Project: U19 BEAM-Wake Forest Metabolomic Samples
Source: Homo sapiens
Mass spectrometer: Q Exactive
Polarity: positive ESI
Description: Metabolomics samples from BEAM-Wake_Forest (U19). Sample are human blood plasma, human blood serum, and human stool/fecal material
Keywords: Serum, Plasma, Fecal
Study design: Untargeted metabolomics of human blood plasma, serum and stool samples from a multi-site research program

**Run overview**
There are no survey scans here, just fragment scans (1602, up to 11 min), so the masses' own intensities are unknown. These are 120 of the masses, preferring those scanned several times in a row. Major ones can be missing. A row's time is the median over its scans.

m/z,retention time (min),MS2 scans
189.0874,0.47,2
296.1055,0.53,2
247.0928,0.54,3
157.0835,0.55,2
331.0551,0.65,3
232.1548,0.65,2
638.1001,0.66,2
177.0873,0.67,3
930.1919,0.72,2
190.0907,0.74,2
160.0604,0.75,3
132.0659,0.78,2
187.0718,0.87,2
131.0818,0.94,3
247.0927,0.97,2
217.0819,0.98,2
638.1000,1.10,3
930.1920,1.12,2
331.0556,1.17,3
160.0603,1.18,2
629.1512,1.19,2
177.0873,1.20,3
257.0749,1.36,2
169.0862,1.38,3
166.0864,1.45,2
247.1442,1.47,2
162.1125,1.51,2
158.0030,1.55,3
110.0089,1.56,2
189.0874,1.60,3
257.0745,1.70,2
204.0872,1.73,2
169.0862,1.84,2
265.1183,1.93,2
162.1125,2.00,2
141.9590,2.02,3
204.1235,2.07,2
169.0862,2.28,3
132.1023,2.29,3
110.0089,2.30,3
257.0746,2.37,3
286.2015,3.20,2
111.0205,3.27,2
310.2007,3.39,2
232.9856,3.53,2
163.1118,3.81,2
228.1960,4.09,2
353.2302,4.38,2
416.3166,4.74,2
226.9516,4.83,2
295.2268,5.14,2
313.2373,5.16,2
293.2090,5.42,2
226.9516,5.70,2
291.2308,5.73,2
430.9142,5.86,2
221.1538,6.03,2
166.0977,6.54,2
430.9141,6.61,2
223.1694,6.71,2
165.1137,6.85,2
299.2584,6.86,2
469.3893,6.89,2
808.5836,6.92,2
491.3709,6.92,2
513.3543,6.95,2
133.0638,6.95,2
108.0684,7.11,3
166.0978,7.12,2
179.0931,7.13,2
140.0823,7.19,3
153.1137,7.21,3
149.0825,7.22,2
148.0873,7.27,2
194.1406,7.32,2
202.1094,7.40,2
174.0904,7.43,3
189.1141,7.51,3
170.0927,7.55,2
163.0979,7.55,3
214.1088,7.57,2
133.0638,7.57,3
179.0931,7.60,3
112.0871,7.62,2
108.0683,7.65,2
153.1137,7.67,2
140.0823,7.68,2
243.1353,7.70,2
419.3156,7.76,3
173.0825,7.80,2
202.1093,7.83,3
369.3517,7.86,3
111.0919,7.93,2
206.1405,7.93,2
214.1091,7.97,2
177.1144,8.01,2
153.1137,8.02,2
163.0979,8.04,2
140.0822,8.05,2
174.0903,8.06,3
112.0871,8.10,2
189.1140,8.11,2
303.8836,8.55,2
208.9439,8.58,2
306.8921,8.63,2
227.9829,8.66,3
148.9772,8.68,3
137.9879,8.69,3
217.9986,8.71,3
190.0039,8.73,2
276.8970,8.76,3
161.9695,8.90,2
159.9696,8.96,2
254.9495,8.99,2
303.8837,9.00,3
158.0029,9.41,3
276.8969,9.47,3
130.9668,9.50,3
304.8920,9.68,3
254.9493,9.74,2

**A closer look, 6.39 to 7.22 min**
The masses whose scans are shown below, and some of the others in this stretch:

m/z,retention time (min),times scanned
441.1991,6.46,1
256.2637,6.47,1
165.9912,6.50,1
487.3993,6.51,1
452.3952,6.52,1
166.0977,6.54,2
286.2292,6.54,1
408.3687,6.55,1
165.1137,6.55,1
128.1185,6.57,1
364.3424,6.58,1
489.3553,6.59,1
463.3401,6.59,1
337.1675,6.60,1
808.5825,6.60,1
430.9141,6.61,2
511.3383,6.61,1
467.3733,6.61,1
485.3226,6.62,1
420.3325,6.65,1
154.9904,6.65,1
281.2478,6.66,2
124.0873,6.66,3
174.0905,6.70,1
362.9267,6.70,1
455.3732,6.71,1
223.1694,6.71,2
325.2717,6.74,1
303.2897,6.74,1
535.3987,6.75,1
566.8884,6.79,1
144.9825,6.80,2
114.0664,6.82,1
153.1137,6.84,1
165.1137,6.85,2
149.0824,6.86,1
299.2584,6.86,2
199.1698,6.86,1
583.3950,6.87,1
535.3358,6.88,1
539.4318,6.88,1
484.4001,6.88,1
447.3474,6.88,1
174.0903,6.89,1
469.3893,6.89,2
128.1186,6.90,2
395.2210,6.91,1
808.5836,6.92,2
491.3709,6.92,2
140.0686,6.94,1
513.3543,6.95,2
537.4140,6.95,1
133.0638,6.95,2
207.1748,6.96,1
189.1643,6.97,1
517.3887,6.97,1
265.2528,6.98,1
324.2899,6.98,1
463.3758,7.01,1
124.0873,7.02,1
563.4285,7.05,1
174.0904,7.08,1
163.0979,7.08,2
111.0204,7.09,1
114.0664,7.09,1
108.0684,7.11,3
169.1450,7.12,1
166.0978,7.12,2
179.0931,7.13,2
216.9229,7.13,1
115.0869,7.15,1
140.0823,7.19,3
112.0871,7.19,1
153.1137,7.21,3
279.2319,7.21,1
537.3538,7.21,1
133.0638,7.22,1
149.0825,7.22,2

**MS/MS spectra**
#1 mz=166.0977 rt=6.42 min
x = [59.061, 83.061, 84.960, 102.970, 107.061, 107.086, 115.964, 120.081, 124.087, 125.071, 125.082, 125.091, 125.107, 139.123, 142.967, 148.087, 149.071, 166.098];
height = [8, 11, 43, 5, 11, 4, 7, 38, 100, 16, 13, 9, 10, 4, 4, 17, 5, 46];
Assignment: C8H12N3O+; most likely C8H11N3O as [M+H]+. No structure assigned. (p = 0.72).
Assigned peaks: m/z 59.061 C2H7N2+; m/z 83.061 C4H7N2+ (C4H5NO lost); m/z 107.061 C6H7N2+ (C2H5NO lost); m/z 124.087 C6H10N3+ (C2H2O lost); m/z 125.071 C6H9N2O+ (C2H3N lost); m/z 148.087 C8H10N3+ (H2O lost); m/z 149.071 C8H9N2O+ (NH3 lost); m/z 166.098 precursor

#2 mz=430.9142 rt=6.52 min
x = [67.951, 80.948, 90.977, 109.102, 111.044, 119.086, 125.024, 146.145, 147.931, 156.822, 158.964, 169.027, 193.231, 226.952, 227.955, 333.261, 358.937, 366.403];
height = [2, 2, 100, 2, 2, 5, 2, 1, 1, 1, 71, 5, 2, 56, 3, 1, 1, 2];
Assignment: Likely salt cluster ion. (p = 0.84)

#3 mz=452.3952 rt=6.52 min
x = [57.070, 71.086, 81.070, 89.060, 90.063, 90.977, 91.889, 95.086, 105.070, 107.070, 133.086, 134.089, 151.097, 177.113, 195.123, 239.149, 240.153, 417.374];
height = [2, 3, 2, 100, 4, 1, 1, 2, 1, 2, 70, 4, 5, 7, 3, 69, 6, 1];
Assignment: [M+NH4]+ of C24H50O6; probably CCCCCCCCCCCCCCOCCOCCOCCOCCOCCO or a near isomer. (p = 0.74).
Assigned peaks: m/z 151.097 C6H15O4+; m/z 239.149 C10H23O6+

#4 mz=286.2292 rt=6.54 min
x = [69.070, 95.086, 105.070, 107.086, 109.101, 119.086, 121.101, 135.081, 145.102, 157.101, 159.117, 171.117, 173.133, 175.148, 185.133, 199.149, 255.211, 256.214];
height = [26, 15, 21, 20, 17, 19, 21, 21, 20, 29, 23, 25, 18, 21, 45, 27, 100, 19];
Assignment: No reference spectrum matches. No formula scored well. Small ions: 173.133 C13H17+, 171.117 C13H15+, 159.117 C12H15+, 157.101 C12H13+, 145.102 C11H13+, 121.101 C9H13+, 119.086 C9H11+, 109.101 C8H13+, 107.086 C8H11+, 105.070 C8H9+, 95.086 C7H11+, 69.070 C5H9+.

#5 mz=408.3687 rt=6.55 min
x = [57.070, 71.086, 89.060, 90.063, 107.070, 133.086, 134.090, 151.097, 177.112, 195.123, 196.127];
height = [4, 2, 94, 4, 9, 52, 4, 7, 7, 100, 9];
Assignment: Tentatively 2-[2-[2-(2-tetradecoxyethoxy)ethoxy]ethoxy]ethanol, CCCCCCCCCCCCCCOCCOCCOCCOCCO or a related isomer (C22H46O5, [M+NH4]+). (p = 0.64). Class: Organooxygen compounds.
Assigned peaks: m/z 107.070 C4H11O3+; m/z 151.097 C6H15O4+; m/z 195.123 C8H19O5+

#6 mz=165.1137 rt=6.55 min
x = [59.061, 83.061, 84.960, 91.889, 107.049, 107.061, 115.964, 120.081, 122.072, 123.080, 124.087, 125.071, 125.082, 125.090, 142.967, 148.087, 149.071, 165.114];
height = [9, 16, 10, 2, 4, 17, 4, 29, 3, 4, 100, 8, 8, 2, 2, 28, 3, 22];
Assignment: Ion formula C8H13N4+; adduct and structure open. (p = 1.00).
Assigned peaks: m/z 59.061 C2H7N2+; m/z 83.061 C4H7N2+ (C4H6N2 lost); m/z 107.061 C6H7N2+ (C2H6N2 lost); m/z 124.087 C6H10N3+ (C2H3N lost); m/z 125.082 C5H9N4+ (C3H4 lost); m/z 148.087 C8H10N3+ (NH3 lost); m/z 165.114 precursor

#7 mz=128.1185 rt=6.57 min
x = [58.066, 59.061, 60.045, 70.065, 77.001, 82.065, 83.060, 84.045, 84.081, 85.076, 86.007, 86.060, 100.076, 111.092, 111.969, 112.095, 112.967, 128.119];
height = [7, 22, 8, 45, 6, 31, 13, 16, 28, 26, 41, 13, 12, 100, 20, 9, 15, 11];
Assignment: C6H14N3+; most likely C6H13N3 as [M+H]+. No structure assigned. (p = 0.79).
Assigned peaks: m/z 58.066 C3H8N+ (C3H6N2 lost); m/z 59.061 C2H7N2+ (C4H7N lost); m/z 70.065 C4H8N+ (C2H6N2 lost); m/z 82.065 C5H8N+ (CH6N2 lost); m/z 83.060 C4H7N2+ (C2H7N lost); m/z 84.081 C5H10N+ (CH4N2 lost); m/z 85.076 C4H9N2+ (C2H5N lost); m/z 111.092 C6H11N2+ (NH3 lost); m/z 128.119 precursor

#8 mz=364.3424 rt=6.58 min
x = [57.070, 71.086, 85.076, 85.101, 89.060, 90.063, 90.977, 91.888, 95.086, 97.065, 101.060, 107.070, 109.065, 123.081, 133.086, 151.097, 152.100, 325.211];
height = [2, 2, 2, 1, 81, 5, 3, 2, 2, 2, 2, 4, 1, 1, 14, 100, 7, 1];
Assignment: Tentatively 2-[2-(2-tetradecoxyethoxy)ethoxy]ethanol, CCCCCCCCCCCCCCOCCOCCOCCO or a related isomer (C20H42O4, [M+NH4]+). (p = 0.52).
Assigned peaks: m/z 107.070 C4H11O3+; m/z 151.097 C6H15O4+

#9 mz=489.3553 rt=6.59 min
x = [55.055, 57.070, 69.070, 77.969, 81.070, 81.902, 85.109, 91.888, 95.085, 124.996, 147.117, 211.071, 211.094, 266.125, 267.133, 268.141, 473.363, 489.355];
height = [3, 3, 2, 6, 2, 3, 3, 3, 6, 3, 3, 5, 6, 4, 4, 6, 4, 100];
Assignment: Ion formula C28H50NaO5+; adduct and structure open. This ion alone may not settle the call.

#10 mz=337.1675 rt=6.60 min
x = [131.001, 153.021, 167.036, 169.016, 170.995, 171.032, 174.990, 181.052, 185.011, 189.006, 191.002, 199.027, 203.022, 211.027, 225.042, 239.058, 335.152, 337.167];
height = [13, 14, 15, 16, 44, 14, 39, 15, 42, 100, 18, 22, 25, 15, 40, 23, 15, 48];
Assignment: Likely metal adduct ion. (p = 0.88)

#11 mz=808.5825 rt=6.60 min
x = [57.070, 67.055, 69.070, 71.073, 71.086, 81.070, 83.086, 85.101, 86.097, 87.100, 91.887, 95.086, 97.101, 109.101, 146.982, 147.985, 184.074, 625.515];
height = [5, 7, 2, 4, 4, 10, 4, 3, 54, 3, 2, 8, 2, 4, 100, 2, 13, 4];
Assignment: C44H84NNaO8P+; most likely C44H84NO8P as [M+Na]+. No structure assigned. (p = 0.83).
Assigned peaks: m/z 57.070 C4H9+; m/z 67.055 C5H7+; m/z 71.086 C5H11+; m/z 81.070 C6H9+; m/z 86.097 C5H12N+; m/z 95.086 C7H11+; m/z 109.101 C8H13+; m/z 146.982 C2H5NaO4P+

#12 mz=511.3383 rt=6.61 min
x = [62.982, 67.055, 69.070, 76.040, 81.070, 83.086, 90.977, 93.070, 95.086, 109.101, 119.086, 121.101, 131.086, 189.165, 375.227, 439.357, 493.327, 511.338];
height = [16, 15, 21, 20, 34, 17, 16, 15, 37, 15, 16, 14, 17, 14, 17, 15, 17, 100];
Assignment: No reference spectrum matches. Candidate ion formulas, none certain: C27H47N2O7+ 0.89. If right, neutral C27H46N2O7, [M+H]+. If C27H47N2O7+: assigned product ions: 493.327 C27H45N2O6+, 189.165 C14H21+, 131.086 C10H11+, 121.101 C9H13+, 119.086 C9H11+, 109.101 C8H13+, 95.086 C7H11+, 93.070 C7H9+, 83.086 C6H11+, 81.070 C6H9+, 76.040 C2H6NO2+, 69.070 C5H9+, 67.055 C5H7+. Losses from the precursor: H2O to 493.327.

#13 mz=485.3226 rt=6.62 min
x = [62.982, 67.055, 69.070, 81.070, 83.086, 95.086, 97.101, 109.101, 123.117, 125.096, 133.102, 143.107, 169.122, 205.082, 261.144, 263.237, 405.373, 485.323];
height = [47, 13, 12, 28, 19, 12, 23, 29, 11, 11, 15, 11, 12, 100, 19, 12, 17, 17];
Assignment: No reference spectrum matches. No formula scored well. Small ions: 169.122 C10H17O2+, 143.107 C8H15O2+, 133.102 C10H13+, 125.096 C8H13O+, 123.117 C9H15+, 109.101 C8H13+, 97.101 C7H13+, 95.086 C7H11+, 83.086 C6H11+, 81.070 C6H9+, 69.070 C5H9+, 67.055 C5H7+.

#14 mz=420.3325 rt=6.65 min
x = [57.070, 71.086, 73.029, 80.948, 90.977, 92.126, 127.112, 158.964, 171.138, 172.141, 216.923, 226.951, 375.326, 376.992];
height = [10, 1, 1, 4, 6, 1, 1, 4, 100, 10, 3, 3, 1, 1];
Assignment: [M+NH4]+ of C22H42O6, probably Triethylene glycol bis(2-ethylhexanoate), CCCCC(CC)C(=O)OCCOCCOCCOC(=O)C(CC)CCCC. (p = 0.75).
Structure candidates for C22H42O6 [M+NH4]+, most likely first: Triethylene glycol bis(2-ethylhexanoate), CCCCC(CC)C(=O)OCCOCCOCCOC(=O)C(CC)CCCC, p=75%; none of these, p=25%
Assigned peaks: m/z 57.070 C4H9+ (*CCCC); m/z 171.138 C10H19O2+ (*CCOC(=O)C(CC)CCCC)

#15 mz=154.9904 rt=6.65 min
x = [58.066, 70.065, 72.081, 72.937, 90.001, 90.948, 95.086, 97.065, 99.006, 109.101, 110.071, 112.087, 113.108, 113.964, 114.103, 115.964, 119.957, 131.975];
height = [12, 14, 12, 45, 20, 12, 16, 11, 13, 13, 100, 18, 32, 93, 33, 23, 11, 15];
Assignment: Probably not a sample metabolite as such: iron adduct ion, FeC4H7N2O+. (p = 0.95)

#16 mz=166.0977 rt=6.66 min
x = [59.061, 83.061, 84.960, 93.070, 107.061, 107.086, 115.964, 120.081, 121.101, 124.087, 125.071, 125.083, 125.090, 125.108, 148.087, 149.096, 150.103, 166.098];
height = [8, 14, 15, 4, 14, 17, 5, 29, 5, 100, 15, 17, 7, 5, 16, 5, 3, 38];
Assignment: Ion formula C8H12N3O+; adduct and structure open. (p = 0.99).
Assigned peaks: m/z 59.061 C2H7N2+; m/z 83.061 C4H7N2+ (C4H5NO lost); m/z 107.061 C6H7N2+ (C2H5NO lost); m/z 124.087 C6H10N3+ (C2H2O lost); m/z 125.071 C6H9N2O+ (C2H3N lost); m/z 148.087 C8H10N3+ (H2O lost); m/z 166.098 precursor

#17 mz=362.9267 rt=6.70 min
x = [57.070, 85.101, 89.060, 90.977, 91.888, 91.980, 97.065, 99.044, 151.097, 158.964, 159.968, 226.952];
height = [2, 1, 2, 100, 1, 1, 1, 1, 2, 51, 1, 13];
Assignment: Likely salt cluster ion. (p = 0.94)

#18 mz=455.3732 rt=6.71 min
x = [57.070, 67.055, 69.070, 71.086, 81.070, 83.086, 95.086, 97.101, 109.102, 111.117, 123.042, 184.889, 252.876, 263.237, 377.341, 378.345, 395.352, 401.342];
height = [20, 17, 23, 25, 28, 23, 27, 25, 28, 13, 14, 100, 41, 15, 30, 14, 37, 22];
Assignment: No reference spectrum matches. No formula scored well. Losses from the precursor: 3 H2O to 401.342, C2H4O2 to 395.352. Small ions: 111.117 C8H15+, 109.102 C8H13+, 97.101 C7H13+, 95.086 C7H11+, 83.086 C6H11+, 81.070 C6H9+, 71.086 C5H11+, 69.070 C5H9+, 67.055 C5H7+, 57.070 C4H9+.

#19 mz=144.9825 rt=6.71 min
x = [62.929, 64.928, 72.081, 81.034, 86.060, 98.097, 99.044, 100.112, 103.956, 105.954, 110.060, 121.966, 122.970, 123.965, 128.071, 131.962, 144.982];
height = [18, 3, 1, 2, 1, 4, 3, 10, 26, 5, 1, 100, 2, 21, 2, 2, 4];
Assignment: Likely inorganic or metal-containing ion. (p = 0.80)

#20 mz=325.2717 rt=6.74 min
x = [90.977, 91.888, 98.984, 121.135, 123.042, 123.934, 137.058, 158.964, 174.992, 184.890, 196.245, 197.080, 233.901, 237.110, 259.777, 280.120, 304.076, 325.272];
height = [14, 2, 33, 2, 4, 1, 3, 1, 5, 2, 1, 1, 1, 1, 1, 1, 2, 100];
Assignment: Ion formula C18H38NaO3+; adduct and structure open. This ion alone may not settle the call.

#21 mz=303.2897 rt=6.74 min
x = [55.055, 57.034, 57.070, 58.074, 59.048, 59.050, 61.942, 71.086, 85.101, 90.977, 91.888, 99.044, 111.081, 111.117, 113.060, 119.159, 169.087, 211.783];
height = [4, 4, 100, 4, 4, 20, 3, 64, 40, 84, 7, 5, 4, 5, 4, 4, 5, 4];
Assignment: Tentatively 1-(1-dodecoxypropan-2-yloxy)propan-2-ol, CCCCCCCCCCCCOCC(C)OCC(C)O or a related isomer (C18H38O3, [M+H]+). (p = 0.52). Class: Organooxygen compounds.
Assigned peaks: m/z 57.070 C4H9+; m/z 59.050 C3H7O+; m/z 71.086 C5H11+; m/z 85.101 C6H13+; m/z 111.081 C7H11O+; m/z 111.117 C8H15+

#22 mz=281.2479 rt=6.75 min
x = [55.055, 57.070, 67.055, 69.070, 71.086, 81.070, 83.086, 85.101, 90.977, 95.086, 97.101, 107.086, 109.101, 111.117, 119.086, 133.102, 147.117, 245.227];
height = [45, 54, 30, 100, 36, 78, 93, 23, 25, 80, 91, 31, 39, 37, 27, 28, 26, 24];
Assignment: Ion formula C18H33O2+; adduct and structure open. (p = 1.00). Class: Fatty Acyls.
Assigned peaks: m/z 55.055 C4H7+; m/z 57.070 C4H9+; m/z 67.055 C5H7+; m/z 69.070 C5H9+; m/z 71.086 C5H11+; m/z 81.070 C6H9+; m/z 83.086 C6H11+; m/z 85.101 C6H13+; m/z 95.086 C7H11+; m/z 97.101 C7H13+; m/z 107.086 C8H11+; m/z 109.101 C8H13+; m/z 111.117 C8H15+; m/z 119.086 C9H11+; m/z 133.102 C10H13+; m/z 147.117 C11H15+; m/z 245.227 C18H29+ (2 H2O lost)

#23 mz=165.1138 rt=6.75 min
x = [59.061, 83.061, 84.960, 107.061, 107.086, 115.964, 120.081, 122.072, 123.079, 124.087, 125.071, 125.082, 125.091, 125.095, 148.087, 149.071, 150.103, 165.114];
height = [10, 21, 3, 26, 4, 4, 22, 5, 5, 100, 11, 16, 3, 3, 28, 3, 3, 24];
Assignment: Ion formula C8H13N4+; adduct and structure open. (p = 1.00).
Assigned peaks: m/z 59.061 C2H7N2+; m/z 83.061 C4H7N2+ (C4H6N2 lost); m/z 107.061 C6H7N2+ (C2H6N2 lost); m/z 122.072 C6H8N3+ (C2H5N lost); m/z 124.087 C6H10N3+ (C2H3N lost); m/z 125.082 C5H9N4+ (C3H4 lost); m/z 148.087 C8H10N3+ (NH3 lost); m/z 165.114 precursor

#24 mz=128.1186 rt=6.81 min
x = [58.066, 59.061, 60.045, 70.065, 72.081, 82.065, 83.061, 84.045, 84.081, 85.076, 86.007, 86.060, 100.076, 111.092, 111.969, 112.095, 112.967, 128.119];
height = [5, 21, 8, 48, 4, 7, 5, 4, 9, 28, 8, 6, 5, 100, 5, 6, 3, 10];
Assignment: Ion formula C6H14N3+; adduct and structure open. (p = 1.00).
Structure candidates for C6H13N3 [M+H]+, most likely first: 2-(2-methyl-4,5-dihydroimidazol-1-yl)ethanamine, CC1=NCCN1CCN, p=10%; none of these, p=90%
Assigned peaks: m/z 58.066 C3H8N+ (C3H6N2 lost); m/z 59.061 C2H7N2+ (C4H7N lost); m/z 70.065 C4H8N+ (C2H6N2 lost); m/z 72.081 C4H10N+ (C2H4N2 lost); m/z 82.065 C5H8N+ (CH6N2 lost); m/z 83.061 C4H7N2+ (C2H7N lost); m/z 84.081 C5H10N+ (CH4N2 lost); m/z 85.076 C4H9N2+ (C2H5N lost); m/z 111.092 C6H11N2+ (NH3 lost); m/z 128.119 precursor

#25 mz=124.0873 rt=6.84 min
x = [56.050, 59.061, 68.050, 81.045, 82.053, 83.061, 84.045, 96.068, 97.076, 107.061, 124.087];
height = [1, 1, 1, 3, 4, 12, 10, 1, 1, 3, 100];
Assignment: Ion formula C6H10N3+; adduct and structure open. (p = 0.96).
Assigned peaks: m/z 56.050 C3H6N+ (C3H4N2 lost); m/z 59.061 C2H7N2+ (C4H3N lost); m/z 68.050 C4H6N+ (C2H4N2 lost); m/z 81.045 C4H5N2+ (C2H5N lost); m/z 83.061 C4H7N2+ (C2H3N lost); m/z 97.076 C5H9N2+ (HCN lost); m/z 107.061 C6H7N2+ (NH3 lost); m/z 124.087 precursor

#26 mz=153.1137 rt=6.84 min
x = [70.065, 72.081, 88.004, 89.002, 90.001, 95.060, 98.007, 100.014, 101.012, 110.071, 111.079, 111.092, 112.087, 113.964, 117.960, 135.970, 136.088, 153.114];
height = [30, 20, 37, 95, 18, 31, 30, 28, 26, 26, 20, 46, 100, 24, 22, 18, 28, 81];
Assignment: Ion formula C7H13N4+; adduct and structure open. (p = 1.00).
Assigned peaks: m/z 70.065 C4H8N+ (C3H5N3 lost); m/z 72.081 C4H10N+ (C3H3N3 lost); m/z 95.060 C5H7N2+ (C2H6N2 lost); m/z 110.071 C5H8N3+ (C2H5N lost); m/z 111.092 C6H11N2+ (CH2N2 lost); m/z 112.087 C5H10N3+ (C2H3N lost); m/z 136.088 C7H10N3+ (NH3 lost); m/z 153.114 precursor

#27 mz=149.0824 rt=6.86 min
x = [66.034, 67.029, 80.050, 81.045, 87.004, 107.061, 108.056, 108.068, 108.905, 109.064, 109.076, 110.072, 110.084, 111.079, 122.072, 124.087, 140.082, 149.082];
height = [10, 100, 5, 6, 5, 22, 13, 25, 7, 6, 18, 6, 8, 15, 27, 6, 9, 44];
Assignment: Ion formula C7H9N4+; adduct and structure open. (p = 1.00).
Assigned peaks: m/z 66.034 C4H4N+ (C3H5N3 lost); m/z 67.029 C3H3N2+ (C4H6N2 lost); m/z 80.050 C5H6N+ (C2H3N3 lost); m/z 81.045 C4H5N2+ (C3H4N2 lost); m/z 107.061 C6H7N2+ (CH2N2 lost); m/z 108.056 C5H6N3+ (C2H3N lost); m/z 108.068 C6H8N2+•; m/z 109.076 C6H9N2+ (CN2 lost); m/z 110.072 C5H8N3+ (C2HN lost); m/z 122.072 C6H8N3+ (HCN lost); m/z 149.082 precursor

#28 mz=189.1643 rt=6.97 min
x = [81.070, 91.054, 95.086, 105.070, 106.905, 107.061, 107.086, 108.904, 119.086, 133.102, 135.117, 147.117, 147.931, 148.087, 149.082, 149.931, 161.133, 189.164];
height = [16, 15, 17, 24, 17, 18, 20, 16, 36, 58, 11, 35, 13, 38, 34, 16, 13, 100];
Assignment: Ion formula C14H21+; adduct and structure open. (p = 0.98).
Assigned peaks: m/z 81.070 C6H9+; m/z 91.054 C7H7+ (C7H14 lost); m/z 95.086 C7H11+ (C7H10 lost); m/z 105.070 C8H9+ (C6H12 lost); m/z 107.086 C8H11+ (C6H10 lost); m/z 119.086 C9H11+ (C5H10 lost); m/z 133.102 C10H13+ (C4H8 lost); m/z 135.117 C10H15+ (C4H6 lost); m/z 147.117 C11H15+ (C3H6 lost); m/z 161.133 C12H17+ (C2H4 lost); m/z 189.164 precursor

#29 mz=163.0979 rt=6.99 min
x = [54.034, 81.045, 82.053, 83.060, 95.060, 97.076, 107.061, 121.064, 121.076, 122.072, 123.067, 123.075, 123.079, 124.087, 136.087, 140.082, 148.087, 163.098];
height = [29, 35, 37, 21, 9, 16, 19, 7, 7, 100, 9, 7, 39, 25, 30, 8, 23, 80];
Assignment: Ion formula C8H11N4+; adduct and structure open. (p = 1.00).
Assigned peaks: m/z 54.034 C3H4N+; m/z 81.045 C4H5N2+ (C4H6N2 lost); m/z 83.060 C4H7N2+ (C4H4N2 lost); m/z 95.060 C5H7N2+ (C3H4N2 lost); m/z 97.076 C5H9N2+ (C3H2N2 lost); m/z 107.061 C6H7N2+ (C2H4N2 lost); m/z 121.076 C7H9N2+ (CH2N2 lost); m/z 122.072 C6H8N3+ (C2H3N lost); m/z 123.067 C5H7N4+ (C3H4 lost); m/z 123.079 C6H9N3+•; m/z 124.087 C6H10N3+ (C2HN lost); m/z 136.087 C7H10N3+ (HCN lost); m/z 163.098 precursor

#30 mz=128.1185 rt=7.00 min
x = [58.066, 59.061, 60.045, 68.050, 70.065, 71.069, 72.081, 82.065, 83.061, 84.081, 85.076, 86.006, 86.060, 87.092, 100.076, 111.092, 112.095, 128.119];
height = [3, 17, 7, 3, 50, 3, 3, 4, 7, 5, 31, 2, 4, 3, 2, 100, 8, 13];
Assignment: Ion formula C6H14N3+; adduct and structure open. (p = 1.00).
Structure candidates for C6H13N3 [M+H]+, most likely first: 2-(2-methyl-4,5-dihydroimidazol-1-yl)ethanamine, CC1=NCCN1CCN, p=10%; none of these, p=90%
Assigned peaks: m/z 59.061 C2H7N2+ (C4H7N lost); m/z 70.065 C4H8N+ (C2H6N2 lost); m/z 83.061 C4H7N2+ (C2H7N lost); m/z 84.081 C5H10N+ (CH4N2 lost); m/z 85.076 C4H9N2+ (C2H5N lost); m/z 111.092 C6H11N2+ (NH3 lost); m/z 128.119 precursor

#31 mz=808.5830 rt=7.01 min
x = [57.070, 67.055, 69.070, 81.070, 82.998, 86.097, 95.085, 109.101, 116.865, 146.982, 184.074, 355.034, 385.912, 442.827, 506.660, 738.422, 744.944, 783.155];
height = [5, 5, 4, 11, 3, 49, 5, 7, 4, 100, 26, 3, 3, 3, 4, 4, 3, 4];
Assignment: C44H84NNaO8P+; most likely C44H84NO8P as [M+Na]+. No structure assigned. (p = 0.82).
Assigned peaks: m/z 57.070 C4H9+; m/z 67.055 C5H7+; m/z 81.070 C6H9+; m/z 86.097 C5H12N+; m/z 95.085 C7H11+; m/z 109.101 C8H13+; m/z 146.982 C2H5NaO4P+

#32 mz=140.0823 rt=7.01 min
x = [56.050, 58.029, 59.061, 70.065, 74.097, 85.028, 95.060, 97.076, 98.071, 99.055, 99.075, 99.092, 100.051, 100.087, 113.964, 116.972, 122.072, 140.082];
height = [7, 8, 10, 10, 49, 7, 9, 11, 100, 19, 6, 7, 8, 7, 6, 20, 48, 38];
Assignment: C6H10N3O+; most likely C6H9N3O as [M+H]+. No structure assigned. (p = 0.91).
Assigned peaks: m/z 56.050 C3H6N+ (C3H4N2O lost); m/z 58.029 C2H4NO+ (C4H6N2 lost); m/z 59.061 C2H7N2+ (C4H3NO lost); m/z 70.065 C4H8N+ (C2H2N2O lost); m/z 95.060 C5H7N2+ (CH3NO lost); m/z 97.076 C5H9N2+ (HNCO lost); m/z 98.071 C4H8N3+ (C2H2O lost); m/z 99.055 C4H7N2O+ (C2H3N lost); m/z 100.051 C3H6N3O+ (C3H4 lost); m/z 122.072 C6H8N3+ (H2O lost); m/z 140.082 precursor

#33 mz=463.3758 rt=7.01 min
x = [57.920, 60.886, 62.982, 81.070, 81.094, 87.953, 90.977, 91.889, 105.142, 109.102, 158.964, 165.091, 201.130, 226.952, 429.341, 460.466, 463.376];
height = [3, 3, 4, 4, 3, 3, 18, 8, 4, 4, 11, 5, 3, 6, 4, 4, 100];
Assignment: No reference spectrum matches. No formula scored well. Small ions: 109.102 C8H13+, 81.070 C6H9+.

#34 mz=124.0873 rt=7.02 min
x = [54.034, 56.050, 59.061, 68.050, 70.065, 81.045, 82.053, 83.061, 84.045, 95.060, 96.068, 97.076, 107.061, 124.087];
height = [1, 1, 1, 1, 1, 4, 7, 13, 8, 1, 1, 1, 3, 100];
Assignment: Ion formula C6H10N3+; adduct and structure open. (p = 1.00).
Assigned peaks: m/z 54.034 C3H4N+ (C3H6N2 lost); m/z 56.050 C3H6N+ (C3H4N2 lost); m/z 59.061 C2H7N2+ (C4H3N lost); m/z 68.050 C4H6N+ (C2H4N2 lost); m/z 70.065 C4H8N+ (C2H2N2 lost); m/z 81.045 C4H5N2+ (C2H5N lost); m/z 83.061 C4H7N2+ (C2H3N lost); m/z 95.060 C5H7N2+ (CH3N lost); m/z 97.076 C5H9N2+ (HCN lost); m/z 107.061 C6H7N2+ (NH3 lost); m/z 124.087 precursor

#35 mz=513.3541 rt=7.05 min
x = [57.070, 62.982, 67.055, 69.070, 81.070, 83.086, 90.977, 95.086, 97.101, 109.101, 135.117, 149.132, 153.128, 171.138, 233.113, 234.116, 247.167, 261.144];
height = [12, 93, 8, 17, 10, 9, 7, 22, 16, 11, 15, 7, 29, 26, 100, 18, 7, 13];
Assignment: Best ion formula, uncertain: C27H49N2O7+. This scan alone may not settle the call.

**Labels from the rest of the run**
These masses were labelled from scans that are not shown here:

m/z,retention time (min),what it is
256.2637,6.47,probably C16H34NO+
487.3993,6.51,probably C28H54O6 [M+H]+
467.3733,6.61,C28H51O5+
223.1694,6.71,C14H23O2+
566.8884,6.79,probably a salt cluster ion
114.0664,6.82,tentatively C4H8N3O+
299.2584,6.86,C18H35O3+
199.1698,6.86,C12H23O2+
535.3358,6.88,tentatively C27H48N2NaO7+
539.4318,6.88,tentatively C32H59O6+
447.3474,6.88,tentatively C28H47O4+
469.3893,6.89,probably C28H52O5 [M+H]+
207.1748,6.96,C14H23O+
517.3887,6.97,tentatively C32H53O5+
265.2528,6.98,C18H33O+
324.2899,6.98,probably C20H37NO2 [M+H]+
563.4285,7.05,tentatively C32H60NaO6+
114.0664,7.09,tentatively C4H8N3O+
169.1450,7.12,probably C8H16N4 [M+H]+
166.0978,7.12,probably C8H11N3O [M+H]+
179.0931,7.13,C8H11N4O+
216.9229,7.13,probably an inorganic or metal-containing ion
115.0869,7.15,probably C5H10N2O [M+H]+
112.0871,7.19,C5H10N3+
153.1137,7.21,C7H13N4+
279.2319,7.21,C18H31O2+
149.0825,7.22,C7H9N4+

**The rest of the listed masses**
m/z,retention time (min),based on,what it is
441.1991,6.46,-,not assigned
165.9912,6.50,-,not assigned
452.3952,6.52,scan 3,"likely CCCCCCCCCCCCCCOCCOCCOCCOCCOCCO or an isomer, C24H50O6 [M+NH4]+, usually a lab contaminant"
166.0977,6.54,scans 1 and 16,probably C8H11N3O [M+H]+
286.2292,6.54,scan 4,not assigned
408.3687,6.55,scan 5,"tentatively 2-[2-[2-(2-tetradecoxyethoxy)ethoxy]ethoxy]ethanol or an isomer, C22H46O5 [M+NH4]+, usually a lab contaminant"
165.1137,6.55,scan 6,C8H13N4+
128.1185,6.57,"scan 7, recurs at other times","probably C6H13N3 [M+H]+ (perhaps background, or a peak's tail)"
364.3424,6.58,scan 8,"tentatively 2-[2-(2-tetradecoxyethoxy)ethoxy]ethanol or an isomer, C20H42O4 [M+NH4]+, usually a lab contaminant"
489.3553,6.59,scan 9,probably C28H50NaO5+
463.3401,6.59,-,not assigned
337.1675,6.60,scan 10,probably a metal adduct ion
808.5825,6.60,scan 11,probably C44H84NO8P [M+Na]+
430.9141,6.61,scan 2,probably a salt cluster ion
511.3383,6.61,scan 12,not assigned
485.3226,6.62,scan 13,not assigned
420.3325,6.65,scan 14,"likely Triethylene glycol bis(2-ethylhexanoate), C22H42O6 [M+NH4]+, usually a lab contaminant"
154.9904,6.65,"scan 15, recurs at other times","probably an iron adduct ion (perhaps background, or a peak's tail)"
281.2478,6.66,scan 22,C18H33O2+
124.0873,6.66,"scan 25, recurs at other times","C6H10N3+ (perhaps background, or a peak's tail)"
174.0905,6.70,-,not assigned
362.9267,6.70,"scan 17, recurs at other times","probably a salt cluster ion (perhaps background, or a peak's tail)"
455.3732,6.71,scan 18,not assigned
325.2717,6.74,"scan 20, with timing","probably [M+Na]+ of the molecule that gives 303.2897 (tentatively 1-(1-dodecoxypropan-2-yloxy)propan-2-ol or an isomer), usually a lab contaminant"
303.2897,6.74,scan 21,"tentatively 1-(1-dodecoxypropan-2-yloxy)propan-2-ol or an isomer, C18H38O3 [M+H]+, usually a lab contaminant"
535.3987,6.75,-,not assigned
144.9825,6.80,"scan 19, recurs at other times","probably an inorganic or metal-containing ion (perhaps background, or a peak's tail)"
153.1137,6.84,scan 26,C7H13N4+
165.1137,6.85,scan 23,C8H13N4+
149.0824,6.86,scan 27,C7H9N4+
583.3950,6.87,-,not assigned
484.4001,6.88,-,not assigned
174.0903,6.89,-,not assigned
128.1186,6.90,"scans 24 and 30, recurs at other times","C6H14N3+ (perhaps background, or a peak's tail)"
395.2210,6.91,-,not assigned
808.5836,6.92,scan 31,probably C44H84NO8P [M+Na]+
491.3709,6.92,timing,probably [M+Na]+ of the molecule that gives 469.3893 (C28H52O5)
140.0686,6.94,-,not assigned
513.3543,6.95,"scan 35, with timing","tentatively C27H49N2O7+, though it may just be [M+2Na-H]+ of the molecule that gives 469.3893 (C28H52O5)"
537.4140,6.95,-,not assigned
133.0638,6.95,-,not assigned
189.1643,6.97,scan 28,C14H21+
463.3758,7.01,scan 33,not assigned
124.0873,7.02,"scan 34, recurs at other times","C6H10N3+ (perhaps background, or a peak's tail)"
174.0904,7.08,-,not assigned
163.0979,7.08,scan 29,C8H11N4+
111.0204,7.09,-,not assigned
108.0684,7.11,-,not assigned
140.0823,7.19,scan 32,probably C6H9N3O [M+H]+
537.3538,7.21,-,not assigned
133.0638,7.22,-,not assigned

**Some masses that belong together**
- At 6.74 min, 2 masses probably come from one molecule, tentatively 1-(1-dodecoxypropan-2-yloxy)propan-2-ol or an isomer (C18H38O3), usually a lab contaminant: 303.2897 [M+H]+ and 325.2717 [M+Na]+.
- At 6.89 min, 2 masses probably come from one molecule, C28H52O5: 469.3893 [M+H]+ and 491.3709 [M+Na]+.